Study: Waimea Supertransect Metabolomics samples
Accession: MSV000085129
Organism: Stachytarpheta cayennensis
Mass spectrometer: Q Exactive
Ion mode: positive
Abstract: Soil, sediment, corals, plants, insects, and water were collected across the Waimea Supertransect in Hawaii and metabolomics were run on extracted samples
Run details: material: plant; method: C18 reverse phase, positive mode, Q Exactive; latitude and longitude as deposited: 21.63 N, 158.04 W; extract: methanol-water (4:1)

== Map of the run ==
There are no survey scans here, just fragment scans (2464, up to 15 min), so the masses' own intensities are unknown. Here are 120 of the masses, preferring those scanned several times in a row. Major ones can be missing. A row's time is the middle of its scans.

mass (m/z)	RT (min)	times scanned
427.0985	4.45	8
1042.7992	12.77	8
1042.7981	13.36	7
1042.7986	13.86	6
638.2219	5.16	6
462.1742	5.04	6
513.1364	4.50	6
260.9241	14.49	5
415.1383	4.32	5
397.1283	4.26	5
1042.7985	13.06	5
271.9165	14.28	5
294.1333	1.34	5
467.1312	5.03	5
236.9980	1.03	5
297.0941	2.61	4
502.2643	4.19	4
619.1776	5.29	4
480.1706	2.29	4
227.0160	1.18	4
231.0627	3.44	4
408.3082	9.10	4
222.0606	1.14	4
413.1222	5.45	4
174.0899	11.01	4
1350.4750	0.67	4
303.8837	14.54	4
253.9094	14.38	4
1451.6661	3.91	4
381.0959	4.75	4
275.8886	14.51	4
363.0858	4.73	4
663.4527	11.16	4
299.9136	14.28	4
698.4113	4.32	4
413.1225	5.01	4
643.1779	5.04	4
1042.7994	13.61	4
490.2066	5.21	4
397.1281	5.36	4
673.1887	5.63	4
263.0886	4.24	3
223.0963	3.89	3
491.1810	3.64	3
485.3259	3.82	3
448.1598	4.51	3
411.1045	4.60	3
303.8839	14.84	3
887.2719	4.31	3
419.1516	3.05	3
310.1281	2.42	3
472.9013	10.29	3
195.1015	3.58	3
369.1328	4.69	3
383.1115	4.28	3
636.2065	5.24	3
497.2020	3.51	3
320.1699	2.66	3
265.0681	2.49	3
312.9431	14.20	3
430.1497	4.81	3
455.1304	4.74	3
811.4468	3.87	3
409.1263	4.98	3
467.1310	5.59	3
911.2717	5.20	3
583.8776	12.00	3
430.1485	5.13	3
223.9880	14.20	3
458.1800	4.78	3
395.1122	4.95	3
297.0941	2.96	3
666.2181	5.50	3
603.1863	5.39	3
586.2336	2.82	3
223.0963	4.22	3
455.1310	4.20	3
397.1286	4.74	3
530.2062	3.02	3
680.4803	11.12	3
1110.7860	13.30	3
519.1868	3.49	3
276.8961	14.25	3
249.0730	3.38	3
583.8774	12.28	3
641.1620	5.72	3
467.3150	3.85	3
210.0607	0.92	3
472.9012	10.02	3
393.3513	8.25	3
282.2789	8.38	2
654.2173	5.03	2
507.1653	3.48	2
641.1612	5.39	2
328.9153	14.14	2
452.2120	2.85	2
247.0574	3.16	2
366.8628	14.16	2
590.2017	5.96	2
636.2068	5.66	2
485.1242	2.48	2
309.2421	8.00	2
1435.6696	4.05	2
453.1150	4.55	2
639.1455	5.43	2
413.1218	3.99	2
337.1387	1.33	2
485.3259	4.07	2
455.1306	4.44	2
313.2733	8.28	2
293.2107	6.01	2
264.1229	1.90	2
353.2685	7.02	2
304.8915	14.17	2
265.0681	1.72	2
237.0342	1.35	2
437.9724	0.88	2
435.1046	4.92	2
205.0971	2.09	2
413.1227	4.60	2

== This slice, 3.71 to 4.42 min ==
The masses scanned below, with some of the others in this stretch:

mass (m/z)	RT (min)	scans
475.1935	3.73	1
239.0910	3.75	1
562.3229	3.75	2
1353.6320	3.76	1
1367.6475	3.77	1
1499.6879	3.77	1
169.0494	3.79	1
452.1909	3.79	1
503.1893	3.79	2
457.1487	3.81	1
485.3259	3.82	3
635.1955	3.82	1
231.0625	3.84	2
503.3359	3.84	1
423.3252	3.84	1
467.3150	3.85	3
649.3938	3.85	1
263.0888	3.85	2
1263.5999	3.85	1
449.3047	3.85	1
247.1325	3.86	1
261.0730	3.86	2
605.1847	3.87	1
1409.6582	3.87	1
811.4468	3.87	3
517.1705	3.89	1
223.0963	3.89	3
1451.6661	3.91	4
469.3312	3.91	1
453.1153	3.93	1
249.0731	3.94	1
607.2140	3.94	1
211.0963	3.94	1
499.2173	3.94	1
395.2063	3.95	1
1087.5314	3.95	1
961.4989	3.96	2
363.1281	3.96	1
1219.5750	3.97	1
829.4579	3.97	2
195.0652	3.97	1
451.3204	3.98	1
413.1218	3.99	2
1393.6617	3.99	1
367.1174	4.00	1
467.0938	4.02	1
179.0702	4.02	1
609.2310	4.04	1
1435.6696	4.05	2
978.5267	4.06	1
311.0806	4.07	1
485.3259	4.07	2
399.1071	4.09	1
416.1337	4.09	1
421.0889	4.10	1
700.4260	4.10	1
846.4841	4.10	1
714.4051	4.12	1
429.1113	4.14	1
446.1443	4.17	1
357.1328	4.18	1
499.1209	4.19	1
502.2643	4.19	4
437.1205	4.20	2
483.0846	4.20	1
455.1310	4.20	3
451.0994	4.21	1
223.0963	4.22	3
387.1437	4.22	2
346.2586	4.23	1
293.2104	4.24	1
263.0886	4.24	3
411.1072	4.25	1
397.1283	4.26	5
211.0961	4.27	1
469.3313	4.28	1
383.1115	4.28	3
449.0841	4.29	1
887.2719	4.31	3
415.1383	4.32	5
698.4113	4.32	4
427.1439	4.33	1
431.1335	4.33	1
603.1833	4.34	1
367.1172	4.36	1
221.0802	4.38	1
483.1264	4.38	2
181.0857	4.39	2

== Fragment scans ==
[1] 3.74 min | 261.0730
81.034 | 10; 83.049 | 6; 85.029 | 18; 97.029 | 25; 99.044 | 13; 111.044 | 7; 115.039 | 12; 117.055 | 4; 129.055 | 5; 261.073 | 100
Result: The ion is C12H14NaO5+. This ion alone may not settle the call. Confidence 0.97.
Assigned peaks: m/z 81.034 C5H5O+; m/z 83.049 C5H7O+; m/z 85.029 C4H5O2+; m/z 97.029 C5H5O2+; m/z 99.044 C5H7O2+; m/z 111.044 C6H7O2+; m/z 115.039 C5H7O3+; m/z 117.055 C5H9O3+; m/z 129.055 C6H9O3+; m/z 261.073 C12H14NaO5+ precursor

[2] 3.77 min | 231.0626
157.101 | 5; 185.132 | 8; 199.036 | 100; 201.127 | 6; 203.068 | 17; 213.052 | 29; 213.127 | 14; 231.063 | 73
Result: Ion C11H12NaO4+, likely [M+Na]+ of C11H12O4; structure open. A better scan would help confirm this. Confidence 0.79.
Assigned peaks: m/z 199.036 C10H8NaO3+ (loss of CH4O); m/z 203.068 C10H12NaO3+ (loss of CO); m/z 213.052 C11H10NaO3+ (loss of H2O); m/z 231.063 C11H12NaO4+ precursor

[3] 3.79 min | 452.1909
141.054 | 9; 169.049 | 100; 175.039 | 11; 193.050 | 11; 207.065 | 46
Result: Tentative composition C22H30NO9+. Confidence 0.55.
Assigned peaks: m/z 141.054 C7H9O3+; m/z 169.049 C8H9O4+; m/z 175.039 C10H7O3+; m/z 193.050 C10H9O4+; m/z 207.065 C11H11O4+

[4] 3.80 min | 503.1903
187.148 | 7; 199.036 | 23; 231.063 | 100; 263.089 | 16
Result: Tentative composition C24H32NaO10+. Confidence 0.80.
Assigned peaks: m/z 187.148 C14H19+; m/z 199.036 C10H8NaO3+; m/z 231.063 C11H12NaO4+; m/z 263.089 C12H16NaO5+

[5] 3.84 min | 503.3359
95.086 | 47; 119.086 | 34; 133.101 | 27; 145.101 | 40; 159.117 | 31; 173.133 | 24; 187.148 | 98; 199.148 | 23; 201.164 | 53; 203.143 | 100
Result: Ion C30H47O6+, likely [M+H]+ of C30H46O6; structure open. Confidence 0.95.
Assigned peaks: m/z 95.086 C7H11+; m/z 119.086 C9H11+; m/z 133.101 C10H13+; m/z 145.101 C11H13+; m/z 159.117 C12H15+; m/z 173.133 C13H17+; m/z 187.148 C14H19+; m/z 199.148 C15H19+; m/z 201.164 C15H21+; m/z 203.143 C14H19O+

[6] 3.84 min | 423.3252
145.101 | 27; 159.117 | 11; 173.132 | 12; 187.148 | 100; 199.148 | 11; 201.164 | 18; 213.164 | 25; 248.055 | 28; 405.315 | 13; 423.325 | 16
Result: The ion is C29H43O2+. Confidence 1.00.
Assigned peaks: m/z 145.101 C11H13+; m/z 159.117 C12H15+; m/z 173.132 C13H17+; m/z 187.148 C14H19+; m/z 199.148 C15H19+; m/z 201.164 C15H21+; m/z 213.164 C16H21+; m/z 405.315 C29H41O+ (loss of H2O); m/z 423.325 C29H43O2+ precursor

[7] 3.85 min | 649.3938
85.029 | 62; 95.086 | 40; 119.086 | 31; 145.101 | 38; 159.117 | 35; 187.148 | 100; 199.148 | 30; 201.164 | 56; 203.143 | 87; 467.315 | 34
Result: Ion C36H57O10+, likely [M+H]+ of C36H56O10; structure open. Confidence 0.91.
Assigned peaks: m/z 85.029 C4H5O2+; m/z 95.086 C7H11+; m/z 119.086 C9H11+; m/z 145.101 C11H13+; m/z 159.117 C12H15+; m/z 187.148 C14H19+; m/z 199.148 C15H19+; m/z 201.164 C15H21+; m/z 203.143 C14H19O+

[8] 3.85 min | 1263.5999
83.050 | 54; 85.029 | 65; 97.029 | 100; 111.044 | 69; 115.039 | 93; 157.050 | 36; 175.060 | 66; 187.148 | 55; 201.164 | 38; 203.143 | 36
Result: The ion is C60H95O28+. Confidence 0.96.
Assigned peaks: m/z 83.050 C5H7O+; m/z 85.029 C4H5O2+; m/z 97.029 C5H5O2+; m/z 111.044 C6H7O2+; m/z 115.039 C5H7O3+; m/z 157.050 C7H9O4+; m/z 175.060 C7H11O5+; m/z 187.148 C14H19+; m/z 201.164 C15H21+; m/z 203.143 C14H19O+

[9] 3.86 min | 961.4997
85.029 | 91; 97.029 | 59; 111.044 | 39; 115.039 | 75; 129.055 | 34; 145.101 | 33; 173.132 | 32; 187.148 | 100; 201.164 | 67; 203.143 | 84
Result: [M+H]+ of C47H76O20; a weak lead is CC1OC(OC2C(OC(=O)C34CCC(C)(C)CC3C3=CCC5C6(C)CC(O)C(OC7OC(CO)C(O)C(O)C7O)C(C)(CO)C6C(O)CC5(C)C3(C)CC4O)OCC(O)C2O)C(O)C(O)C1O or something close to it. Confidence 0.51. Class: Prenol lipids.
Assigned peaks: m/z 85.029 C4H5O2+; m/z 97.029 C5H5O2+; m/z 111.044 C6H7O2+; m/z 115.039 C5H7O3+; m/z 129.055 C6H9O3+; m/z 145.101 C11H13+; m/z 173.132 C13H17+; m/z 187.148 C14H19+; m/z 201.164 C15H21+; m/z 203.143 C14H19O+

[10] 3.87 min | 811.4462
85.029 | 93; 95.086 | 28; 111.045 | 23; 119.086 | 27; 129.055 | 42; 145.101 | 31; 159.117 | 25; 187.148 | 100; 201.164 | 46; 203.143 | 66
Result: Ion C42H67O15+, likely [M+H]+ of C42H66O15; structure open. Confidence 0.89. Class: Prenol lipids.
Assigned peaks: m/z 85.029 C4H5O2+; m/z 95.086 C7H11+; m/z 111.045 C6H7O2+; m/z 119.086 C9H11+; m/z 129.055 C6H9O3+; m/z 145.101 C11H13+; m/z 159.117 C12H15+; m/z 187.148 C14H19+; m/z 201.164 C15H21+; m/z 203.143 C14H19O+

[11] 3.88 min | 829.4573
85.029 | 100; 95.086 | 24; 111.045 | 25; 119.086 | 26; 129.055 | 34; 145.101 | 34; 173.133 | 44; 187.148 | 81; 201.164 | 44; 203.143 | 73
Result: Ion C42H69O16+, likely [M+H]+ of C42H68O16; structure open. Confidence 0.99. Class: Prenol lipids.
Assigned peaks: m/z 85.029 C4H5O2+; m/z 95.086 C7H11+; m/z 111.045 C6H7O2+; m/z 119.086 C9H11+; m/z 129.055 C6H9O3+; m/z 145.101 C11H13+; m/z 173.133 C13H17+; m/z 187.148 C14H19+; m/z 201.164 C15H21+; m/z 203.143 C14H19O+

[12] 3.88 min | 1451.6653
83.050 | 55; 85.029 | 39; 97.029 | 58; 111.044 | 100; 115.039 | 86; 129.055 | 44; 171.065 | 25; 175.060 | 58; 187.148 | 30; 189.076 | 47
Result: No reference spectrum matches. No formula scored well. Low-mass fragments fit 129.055 C6H9O3+, 115.039 C5H7O3+, 111.044 C6H7O2+, 97.029 C5H5O2+, 85.029 C4H5O2+, 83.050 C5H7O+.

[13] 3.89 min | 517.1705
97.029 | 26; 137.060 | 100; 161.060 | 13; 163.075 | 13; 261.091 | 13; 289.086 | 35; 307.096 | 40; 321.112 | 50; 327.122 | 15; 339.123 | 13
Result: The ion is C26H29O11+. Confidence 0.94.
Assigned peaks: m/z 97.029 C5H5O2+; m/z 137.060 C8H9O2+; m/z 161.060 C10H9O2+; m/z 163.075 C10H11O2+; m/z 261.091 C18H13O2+; m/z 289.086 C19H13O3+; m/z 307.096 C19H15O4+; m/z 339.123 C20H19O5+

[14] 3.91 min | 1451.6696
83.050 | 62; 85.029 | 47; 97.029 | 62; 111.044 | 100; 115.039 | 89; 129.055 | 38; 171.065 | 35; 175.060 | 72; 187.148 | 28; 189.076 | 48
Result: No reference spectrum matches. No formula scored well. Low-mass fragments fit 129.055 C6H9O3+, 115.039 C5H7O3+, 111.044 C6H7O2+, 97.029 C5H5O2+, 85.029 C4H5O2+, 83.050 C5H7O+.

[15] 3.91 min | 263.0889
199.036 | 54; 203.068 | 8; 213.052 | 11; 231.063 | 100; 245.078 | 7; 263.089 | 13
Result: Ion C12H16NaO5+, likely [M+Na]+ of C12H16O5; structure open. A better scan would help confirm this. Confidence 0.91.
Assigned peaks: m/z 203.068 C10H12NaO3+ (loss of C2H4O2); m/z 231.063 C11H12NaO4+ (loss of CH4O); m/z 245.078 C12H14NaO4+ (loss of H2O); m/z 263.089 C12H16NaO5+ precursor

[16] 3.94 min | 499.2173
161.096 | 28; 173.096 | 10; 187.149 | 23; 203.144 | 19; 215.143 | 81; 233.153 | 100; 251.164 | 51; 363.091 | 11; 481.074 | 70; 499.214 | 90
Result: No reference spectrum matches. No formula scored well. Low-mass fragments fit 161.096 C11H13O+.

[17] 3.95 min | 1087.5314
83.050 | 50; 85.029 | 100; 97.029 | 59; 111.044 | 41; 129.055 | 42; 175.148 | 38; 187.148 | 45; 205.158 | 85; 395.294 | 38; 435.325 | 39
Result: The ion is C53H83O23+. Confidence 0.98. Class: Prenol lipids.
Assigned peaks: m/z 83.050 C5H7O+; m/z 85.029 C4H5O2+; m/z 97.029 C5H5O2+; m/z 111.044 C6H7O2+; m/z 129.055 C6H9O3+; m/z 175.148 C13H19+; m/z 187.148 C14H19+; m/z 205.158 C14H21O+; m/z 395.294 C27H39O2+; m/z 435.325 C30H43O2+

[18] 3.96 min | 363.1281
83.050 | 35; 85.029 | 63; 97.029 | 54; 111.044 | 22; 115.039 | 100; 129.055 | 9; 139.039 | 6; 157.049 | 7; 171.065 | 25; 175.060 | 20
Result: Tentative composition C15H23O10+. Confidence 0.70.
Assigned peaks: m/z 83.050 C5H7O+; m/z 85.029 C4H5O2+; m/z 97.029 C5H5O2+; m/z 111.044 C6H7O2+; m/z 115.039 C5H7O3+; m/z 129.055 C6H9O3+; m/z 139.039 C7H7O3+; m/z 157.049 C7H9O4+; m/z 171.065 C8H11O4+; m/z 175.060 C7H11O5+

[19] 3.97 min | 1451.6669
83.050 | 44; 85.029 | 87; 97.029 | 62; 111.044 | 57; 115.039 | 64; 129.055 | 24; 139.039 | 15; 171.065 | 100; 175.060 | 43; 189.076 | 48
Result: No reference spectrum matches. No formula scored well. Low-mass fragments fit 139.039 C7H7O3+, 129.055 C6H9O3+, 115.039 C5H7O3+, 111.044 C6H7O2+, 97.029 C5H5O2+, 85.029 C4H5O2+, 83.050 C5H7O+.

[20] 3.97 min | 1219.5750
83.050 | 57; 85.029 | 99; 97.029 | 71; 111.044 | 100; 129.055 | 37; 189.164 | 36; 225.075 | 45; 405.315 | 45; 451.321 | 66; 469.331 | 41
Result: The ion is C58H91O27+. Confidence 0.99.
Assigned peaks: m/z 83.050 C5H7O+; m/z 85.029 C4H5O2+; m/z 97.029 C5H5O2+; m/z 111.044 C6H7O2+; m/z 129.055 C6H9O3+; m/z 189.164 C14H21+; m/z 225.075 C11H13O5+; m/z 405.315 C29H41O+; m/z 451.321 C30H43O3+; m/z 469.331 C30H45O4+

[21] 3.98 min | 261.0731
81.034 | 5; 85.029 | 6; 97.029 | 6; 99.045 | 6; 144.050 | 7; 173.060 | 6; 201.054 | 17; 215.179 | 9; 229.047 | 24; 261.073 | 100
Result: Ion C12H14NaO5+, likely [M+Na]+ of C12H14O5; structure open. This ion alone may not settle the call. Confidence 0.80.
Assigned peaks: m/z 81.034 C5H5O+; m/z 85.029 C4H5O2+; m/z 97.029 C5H5O2+; m/z 99.045 C5H7O2+; m/z 173.060 C11H9O2+; m/z 201.054 C12H9O3+; m/z 229.047 C11H10NaO4+ (loss of CH4O); m/z 261.073 C12H14NaO5+ precursor

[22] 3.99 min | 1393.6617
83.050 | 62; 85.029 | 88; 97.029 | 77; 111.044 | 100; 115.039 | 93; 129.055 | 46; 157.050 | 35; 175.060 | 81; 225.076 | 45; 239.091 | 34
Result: Tentative composition C66H105O31+. Confidence 0.70.
Assigned peaks: m/z 83.050 C5H7O+; m/z 85.029 C4H5O2+; m/z 97.029 C5H5O2+; m/z 111.044 C6H7O2+; m/z 115.039 C5H7O3+; m/z 129.055 C6H9O3+; m/z 157.050 C7H9O4+; m/z 175.060 C7H11O5+; m/z 225.076 C11H13O5+; m/z 239.091 C12H15O5+

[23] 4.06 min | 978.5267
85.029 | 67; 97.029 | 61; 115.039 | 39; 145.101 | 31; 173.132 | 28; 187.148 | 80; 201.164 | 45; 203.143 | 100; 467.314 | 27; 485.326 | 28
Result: [M+NH4]+ of C47H76O20; a weak lead is CC1OC(OC2C(OC(=O)C34CCC(C)(C)CC3C3=CCC5C6(C)CC(O)C(OC7OC(CO)C(O)C(O)C7O)C(C)(CO)C6C(O)CC5(C)C3(C)CC4O)OCC(O)C2O)C(O)C(O)C1O or something close to it. Confidence 0.52. Class: Prenol lipids.
Candidates for C47H76O20 [M+NH4]+, with the chance of each: 0.11 CC1OC(OC2C(OC(=O)C34CCC(C)(C)CC3C3=CCC5C6(C)CC(O)C(OC7OC(CO)C(O)C(O)C7O)C(C)(CO)C6C(O)CC5(C)C3(C)CC4O)OCC(O)C2O)C(O)C(O)C1O; 0.89 other
Assigned peaks: m/z 85.029 C4H5O2+; m/z 97.029 C5H5O2+; m/z 115.039 C5H7O3+; m/z 145.101 C11H13+; m/z 173.132 C13H17+; m/z 187.148 C14H19+; m/z 201.164 C15H21+; m/z 203.143 C14H19O+; m/z 485.326 C30H45O5+

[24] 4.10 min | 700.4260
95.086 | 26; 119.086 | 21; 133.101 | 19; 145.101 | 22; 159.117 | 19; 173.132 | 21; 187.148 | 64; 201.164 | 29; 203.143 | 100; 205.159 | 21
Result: [M+NH4]+ of C36H58O12; probably CC1(C)CCC2(C(=O)OC3OC(CO)C(O)C(O)C3O)CCC3(C)C(=CCC4C5(C)CC(O)C(O)C(CO)(CO)C5CCC43C)C2C1O or a near isomer. Confidence 0.71.
Assigned peaks: m/z 95.086 C7H11+; m/z 119.086 C9H11+; m/z 133.101 C10H13+; m/z 145.101 C11H13+; m/z 159.117 C12H15+; m/z 173.132 C13H17+; m/z 187.148 C14H19+; m/z 201.164 C15H21+; m/z 203.143 C14H19O+; m/z 205.159 C14H21O+

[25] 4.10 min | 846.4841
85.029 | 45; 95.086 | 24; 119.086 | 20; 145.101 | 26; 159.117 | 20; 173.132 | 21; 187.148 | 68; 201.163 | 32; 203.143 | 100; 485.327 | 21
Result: Ion C42H72NO16+, likely [M+NH4]+ of C42H68O16; structure open. Confidence 0.99.
Assigned peaks: m/z 85.029 C4H5O2+; m/z 95.086 C7H11+; m/z 119.086 C9H11+; m/z 145.101 C11H13+; m/z 159.117 C12H15+; m/z 173.132 C13H17+; m/z 187.148 C14H19+; m/z 201.163 C15H21+; m/z 203.143 C14H19O+; m/z 485.327 C30H45O5+

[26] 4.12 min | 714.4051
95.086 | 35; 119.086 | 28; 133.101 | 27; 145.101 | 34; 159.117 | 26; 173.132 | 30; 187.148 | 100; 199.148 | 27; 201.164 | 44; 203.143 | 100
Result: Ion C36H60NO13+, likely [M+NH4]+ of C36H56O13; structure open. Confidence 1.00.
Assigned peaks: m/z 95.086 C7H11+; m/z 119.086 C9H11+; m/z 133.101 C10H13+; m/z 145.101 C11H13+; m/z 159.117 C12H15+; m/z 173.132 C13H17+; m/z 187.148 C14H19+; m/z 199.148 C15H19+; m/z 201.164 C15H21+; m/z 203.143 C14H19O+

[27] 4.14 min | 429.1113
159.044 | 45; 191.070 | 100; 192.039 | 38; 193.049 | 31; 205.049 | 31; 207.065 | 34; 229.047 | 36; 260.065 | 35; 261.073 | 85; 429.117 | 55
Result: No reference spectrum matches. No formula scored well.

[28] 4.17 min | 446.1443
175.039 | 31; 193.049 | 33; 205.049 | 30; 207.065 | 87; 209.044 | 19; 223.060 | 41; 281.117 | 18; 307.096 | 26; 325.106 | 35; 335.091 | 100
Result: Ion C22H24NO9+, likely [M+NH4]+ of C22H20O9; structure open. Confidence 0.92.
Assigned peaks: m/z 175.039 C10H7O3+; m/z 193.049 C10H9O4+; m/z 205.049 C11H9O4+; m/z 207.065 C11H11O4+; m/z 209.044 C10H9O5+; m/z 223.060 C11H11O5+; m/z 281.117 C18H17O3+

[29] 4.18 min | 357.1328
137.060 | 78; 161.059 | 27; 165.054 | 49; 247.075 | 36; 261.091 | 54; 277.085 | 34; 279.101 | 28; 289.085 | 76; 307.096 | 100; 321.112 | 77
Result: The ion is C20H21O6+. Confidence 1.00.
Assigned peaks: m/z 137.060 C8H9O2+; m/z 161.059 C10H9O2+; m/z 165.054 C9H9O3+; m/z 247.075 C17H11O2+; m/z 261.091 C18H13O2+; m/z 277.085 C18H13O3+; m/z 279.101 C18H15O3+ (loss of C2H6O3); m/z 321.112 C20H17O4+ (loss of 2 H2O)

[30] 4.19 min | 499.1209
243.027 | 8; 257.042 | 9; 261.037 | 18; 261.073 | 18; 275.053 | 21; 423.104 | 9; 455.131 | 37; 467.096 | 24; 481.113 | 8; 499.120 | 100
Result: Tentative composition C23H24NaO11+. A better scan would help confirm this. Confidence 0.73.
Assigned peaks: m/z 243.027 C11H8NaO5+; m/z 257.042 C12H10NaO5+; m/z 261.037 C11H10NaO6+; m/z 261.073 C12H14NaO5+; m/z 275.053 C12H12NaO6+; m/z 455.131 C22H24NaO9+ (loss of CO2); m/z 467.096 C22H20NaO10+ (loss of CH4O); m/z 499.120 C23H24NaO11+ precursor

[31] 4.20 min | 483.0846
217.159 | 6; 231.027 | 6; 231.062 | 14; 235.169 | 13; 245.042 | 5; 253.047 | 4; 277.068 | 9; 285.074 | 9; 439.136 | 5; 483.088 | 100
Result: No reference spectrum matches. Tentative formulas, best first: C15H23N4O10S2+ 0.11.

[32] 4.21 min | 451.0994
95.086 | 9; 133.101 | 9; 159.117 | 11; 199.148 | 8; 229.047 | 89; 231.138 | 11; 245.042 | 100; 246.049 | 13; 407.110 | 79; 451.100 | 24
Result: Elutes with scan 28, and together they fit one molecule, C22H20O9, as [M+NH4]+ there and [M+Na]+ here. The ion is then C22H20NaO9+.
Assigned peaks: m/z 95.086 C7H11+; m/z 133.101 C10H13+; m/z 159.117 C12H15+; m/z 229.047 C11H10NaO4+; m/z 245.042 C11H10NaO5+; m/z 246.049 C11H11NaO5+•; m/z 407.110 C21H20NaO7+ (loss of CO2); m/z 451.100 C22H20NaO9+ precursor

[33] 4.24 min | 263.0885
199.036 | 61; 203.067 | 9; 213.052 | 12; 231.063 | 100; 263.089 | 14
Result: Tentative composition C12H16NaO5+. This ion alone may not settle the call. Confidence 0.75.
Assigned peaks: m/z 231.063 C11H12NaO4+ (loss of CH4O); m/z 263.089 C12H16NaO5+ precursor

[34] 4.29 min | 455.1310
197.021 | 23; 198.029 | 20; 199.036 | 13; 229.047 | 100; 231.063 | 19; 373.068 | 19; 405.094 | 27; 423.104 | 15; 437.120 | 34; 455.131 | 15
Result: Tentative composition C22H24NaO9+. Confidence 0.66.
Assigned peaks: m/z 197.021 C10H6NaO3+; m/z 198.029 C10H7NaO3+•; m/z 199.036 C10H8NaO3+; m/z 229.047 C11H10NaO4+; m/z 231.063 C11H12NaO4+; m/z 423.104 C21H20NaO8+ (loss of CH4O); m/z 437.120 C22H22NaO8+ (loss of H2O); m/z 455.131 C22H24NaO9+ precursor

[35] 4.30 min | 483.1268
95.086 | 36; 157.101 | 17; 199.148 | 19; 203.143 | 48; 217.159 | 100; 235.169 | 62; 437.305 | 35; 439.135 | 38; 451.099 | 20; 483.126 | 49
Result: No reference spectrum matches. No formula scored well. Low-mass fragments fit 157.101 C12H13+, 95.086 C7H11+.

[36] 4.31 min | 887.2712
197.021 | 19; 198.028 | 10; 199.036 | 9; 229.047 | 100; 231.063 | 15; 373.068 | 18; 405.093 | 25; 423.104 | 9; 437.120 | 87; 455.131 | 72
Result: Tentative composition C44H48NaO18+. Confidence 0.70.
Assigned peaks: m/z 197.021 C10H6NaO3+; m/z 198.028 C10H7NaO3+•; m/z 229.047 C11H10NaO4+; m/z 231.063 C11H12NaO4+; m/z 373.068 C20H14NaO6+; m/z 437.120 C22H22NaO8+; m/z 455.131 C22H24NaO9+

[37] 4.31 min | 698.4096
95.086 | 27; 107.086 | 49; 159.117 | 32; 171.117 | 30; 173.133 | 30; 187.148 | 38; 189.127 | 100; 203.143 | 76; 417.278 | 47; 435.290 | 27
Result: [M+NH4]+ of C36H56O12; a weak lead is CC1(C)CCC2(C(=O)OC3OC(CO)C(O)C(O)C3O)CCC3(C)C(=CCC4C5(C)CC(O)C(O)C(C)(OC=O)C5CCC43C)C2C1O or something close to it. Confidence 0.51.
Assigned peaks: m/z 95.086 C7H11+; m/z 107.086 C8H11+; m/z 159.117 C12H15+; m/z 171.117 C13H15+; m/z 173.133 C13H17+; m/z 187.148 C14H19+; m/z 189.127 C13H17O+; m/z 203.143 C14H19O+

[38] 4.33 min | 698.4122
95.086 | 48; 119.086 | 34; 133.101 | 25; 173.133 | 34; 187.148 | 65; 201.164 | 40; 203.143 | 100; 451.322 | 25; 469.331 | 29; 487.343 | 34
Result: Ion C36H60NO12+, likely [M+NH4]+ of C36H56O12; structure open. Confidence 0.95. Class: Prenol lipids.
Assigned peaks: m/z 95.086 C7H11+; m/z 119.086 C9H11+; m/z 133.101 C10H13+; m/z 173.133 C13H17+; m/z 187.148 C14H19+; m/z 201.164 C15H21+; m/z 203.143 C14H19O+; m/z 469.331 C30H45O4+; m/z 487.343 C30H47O5+

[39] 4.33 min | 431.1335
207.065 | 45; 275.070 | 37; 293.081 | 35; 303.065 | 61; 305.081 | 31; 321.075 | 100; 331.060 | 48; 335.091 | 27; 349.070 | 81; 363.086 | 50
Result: Ion C22H23O9+, likely [M+H]+ of C22H22O9; structure open. Confidence 0.75.
Assigned peaks: m/z 207.065 C11H11O4+; m/z 293.081 C18H13O4+; m/z 305.081 C19H13O4+; m/z 321.075 C19H13O5+; m/z 331.060 C20H11O5+; m/z 335.091 C20H15O5+; m/z 349.070 C20H13O6+; m/z 363.086 C21H15O6+

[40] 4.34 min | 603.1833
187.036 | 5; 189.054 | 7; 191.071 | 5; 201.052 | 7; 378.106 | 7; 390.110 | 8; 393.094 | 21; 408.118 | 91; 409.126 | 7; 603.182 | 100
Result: Ion C31H32NaO11+, likely [M+Na]+ of C31H32O11; structure open. Confidence 0.99. Class: 2-arylbenzofuran flavonoids.
Candidates for C31H32O11 [M+Na]+, with the chance of each: 0.16 COc1cc(C(=O)C(CO)Oc2c(OC)cc(C3Oc4c(OC)cc(C=CC=O)cc4C3CO)cc2OC)ccc1O (in silico); 0.84 other
Assigned peaks: m/z 187.036 C9H8NaO3+; m/z 191.071 C11H11O3+; m/z 201.052 C10H10NaO3+; m/z 393.094 C20H18NaO7+; m/z 408.118 C21H21NaO7+•; m/z 409.126 C21H22NaO7+; m/z 603.182 C31H32NaO11+ precursor

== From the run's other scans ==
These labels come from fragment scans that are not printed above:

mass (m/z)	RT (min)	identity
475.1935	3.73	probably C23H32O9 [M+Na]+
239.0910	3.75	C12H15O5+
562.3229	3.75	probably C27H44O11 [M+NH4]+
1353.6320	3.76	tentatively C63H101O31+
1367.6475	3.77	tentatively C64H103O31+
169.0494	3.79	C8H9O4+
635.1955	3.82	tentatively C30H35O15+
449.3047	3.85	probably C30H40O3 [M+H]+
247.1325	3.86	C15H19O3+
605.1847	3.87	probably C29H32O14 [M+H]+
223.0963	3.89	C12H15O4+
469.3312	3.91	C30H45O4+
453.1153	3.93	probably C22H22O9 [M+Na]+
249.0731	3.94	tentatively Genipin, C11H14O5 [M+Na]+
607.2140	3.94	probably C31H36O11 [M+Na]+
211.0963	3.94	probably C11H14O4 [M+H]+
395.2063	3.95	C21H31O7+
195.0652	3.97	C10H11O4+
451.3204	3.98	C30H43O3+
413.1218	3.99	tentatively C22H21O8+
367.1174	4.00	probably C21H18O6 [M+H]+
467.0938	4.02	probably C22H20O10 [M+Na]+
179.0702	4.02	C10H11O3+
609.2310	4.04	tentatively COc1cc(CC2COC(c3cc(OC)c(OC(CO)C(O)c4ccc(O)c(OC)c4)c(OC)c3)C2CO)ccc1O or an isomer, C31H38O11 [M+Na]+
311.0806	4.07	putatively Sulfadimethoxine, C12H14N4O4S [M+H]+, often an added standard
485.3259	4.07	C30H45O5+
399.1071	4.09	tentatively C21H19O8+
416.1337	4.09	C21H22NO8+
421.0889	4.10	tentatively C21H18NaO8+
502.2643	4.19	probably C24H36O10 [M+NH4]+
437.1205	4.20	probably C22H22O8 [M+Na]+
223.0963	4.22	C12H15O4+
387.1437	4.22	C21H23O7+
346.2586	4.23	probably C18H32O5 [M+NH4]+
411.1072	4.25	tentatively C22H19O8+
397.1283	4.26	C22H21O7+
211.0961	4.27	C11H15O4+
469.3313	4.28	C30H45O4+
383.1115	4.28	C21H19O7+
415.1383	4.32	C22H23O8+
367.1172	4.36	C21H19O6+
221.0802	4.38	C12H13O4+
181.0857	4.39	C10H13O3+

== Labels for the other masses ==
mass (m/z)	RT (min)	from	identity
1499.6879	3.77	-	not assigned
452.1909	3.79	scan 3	tentatively C22H30NO9+
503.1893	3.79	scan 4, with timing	probably [2M+Na]+ of the molecule that gives 263.0888 (C12H16O5)
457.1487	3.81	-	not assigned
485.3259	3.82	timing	probably [M+H-H2O]+ of the molecule that gives 503.3359 (C30H46O6)
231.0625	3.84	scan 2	probably C11H12O4 [M+Na]+
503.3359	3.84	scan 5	probably C30H46O6 [M+H]+
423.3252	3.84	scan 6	C29H43O2+
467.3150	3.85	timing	probably [M+H-2H2O]+ of the molecule that gives 503.3359 (C30H46O6)
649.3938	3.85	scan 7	probably C36H56O10 [M+H]+
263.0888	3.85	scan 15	probably C12H16O5 [M+Na]+
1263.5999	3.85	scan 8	C60H95O28+
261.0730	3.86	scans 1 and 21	probably C12H14O5 [M+Na]+
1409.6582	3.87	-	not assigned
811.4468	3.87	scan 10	probably C42H66O15 [M+H]+
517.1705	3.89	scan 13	C26H29O11+
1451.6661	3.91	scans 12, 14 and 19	not assigned
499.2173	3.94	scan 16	not assigned
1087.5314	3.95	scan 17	C53H83O23+
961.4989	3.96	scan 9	tentatively CC1OC(OC2C(OC(=O)C34CCC(C)(C)CC3C3=CCC5C6(C)CC(O)C(OC7OC(CO)C(O)C(O)C7O)C(C)(CO)C6C(O)CC5(C)C3(C)CC4O)OCC(O)C2O)C(O)C(O)C1O or an isomer, C47H76O20 [M+H]+
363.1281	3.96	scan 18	tentatively C15H23O10+
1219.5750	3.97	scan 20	C58H91O27+
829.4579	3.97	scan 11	probably C42H68O16 [M+H]+
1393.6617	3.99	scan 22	tentatively C66H105O31+
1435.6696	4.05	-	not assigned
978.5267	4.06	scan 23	tentatively CC1OC(OC2C(OC(=O)C34CCC(C)(C)CC3C3=CCC5C6(C)CC(O)C(OC7OC(CO)C(O)C(O)C7O)C(C)(CO)C6C(O)CC5(C)C3(C)CC4O)OCC(O)C2O)C(O)C(O)C1O or an isomer, C47H76O20 [M+NH4]+
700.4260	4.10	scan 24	likely CC1(C)CCC2(C(=O)OC3OC(CO)C(O)C(O)C3O)CCC3(C)C(=CCC4C5(C)CC(O)C(O)C(CO)(CO)C5CCC43C)C2C1O or an isomer, C36H58O12 [M+NH4]+
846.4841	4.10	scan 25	probably C42H68O16 [M+NH4]+
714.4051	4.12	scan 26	probably C36H56O13 [M+NH4]+
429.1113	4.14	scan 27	not assigned
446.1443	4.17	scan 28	probably C22H20O9 [M+NH4]+
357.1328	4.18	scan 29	C20H21O6+
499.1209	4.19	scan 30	tentatively C23H24NaO11+
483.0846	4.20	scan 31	not assigned
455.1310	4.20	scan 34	tentatively C22H24NaO9+
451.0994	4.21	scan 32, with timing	probably [M+Na]+ of the molecule that gives 446.1443 (C22H20O9)
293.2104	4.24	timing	probably [M+H-2H2O]+ of the molecule that gives 346.2586 (C18H32O5)
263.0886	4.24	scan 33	tentatively C12H16NaO5+
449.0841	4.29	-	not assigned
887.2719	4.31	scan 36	tentatively C44H48NaO18+
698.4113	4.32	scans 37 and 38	tentatively CC1(C)CCC2(C(=O)OC3OC(CO)C(O)C(O)C3O)CCC3(C)C(=CCC4C5(C)CC(O)C(O)C(C)(OC=O)C5CCC43C)C2C1O or an isomer, C36H56O12 [M+NH4]+
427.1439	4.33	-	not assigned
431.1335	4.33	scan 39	probably C22H22O9 [M+H]+
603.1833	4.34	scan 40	probably C31H32O11 [M+Na]+
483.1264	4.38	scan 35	not assigned

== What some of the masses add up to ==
- At 3.84 min, 3 masses probably come from one molecule, C30H46O6: 503.3359 [M+H]+, 485.3259 [M+H-H2O]+ and 467.3150 [M+H-2H2O]+.
- At 3.85 min, 2 masses probably come from one molecule, C12H16O5: 263.0888 [M+Na]+ and 503.1893 [2M+Na]+.
- At 4.17 min, 2 masses probably come from one molecule, C22H20O9: 446.1443 [M+NH4]+ and 451.0994 [M+Na]+.
- At 4.23 min, 2 masses probably come from one molecule, C18H32O5: 346.2586 [M+NH4]+ and 293.2104 [M+H-2H2O]+.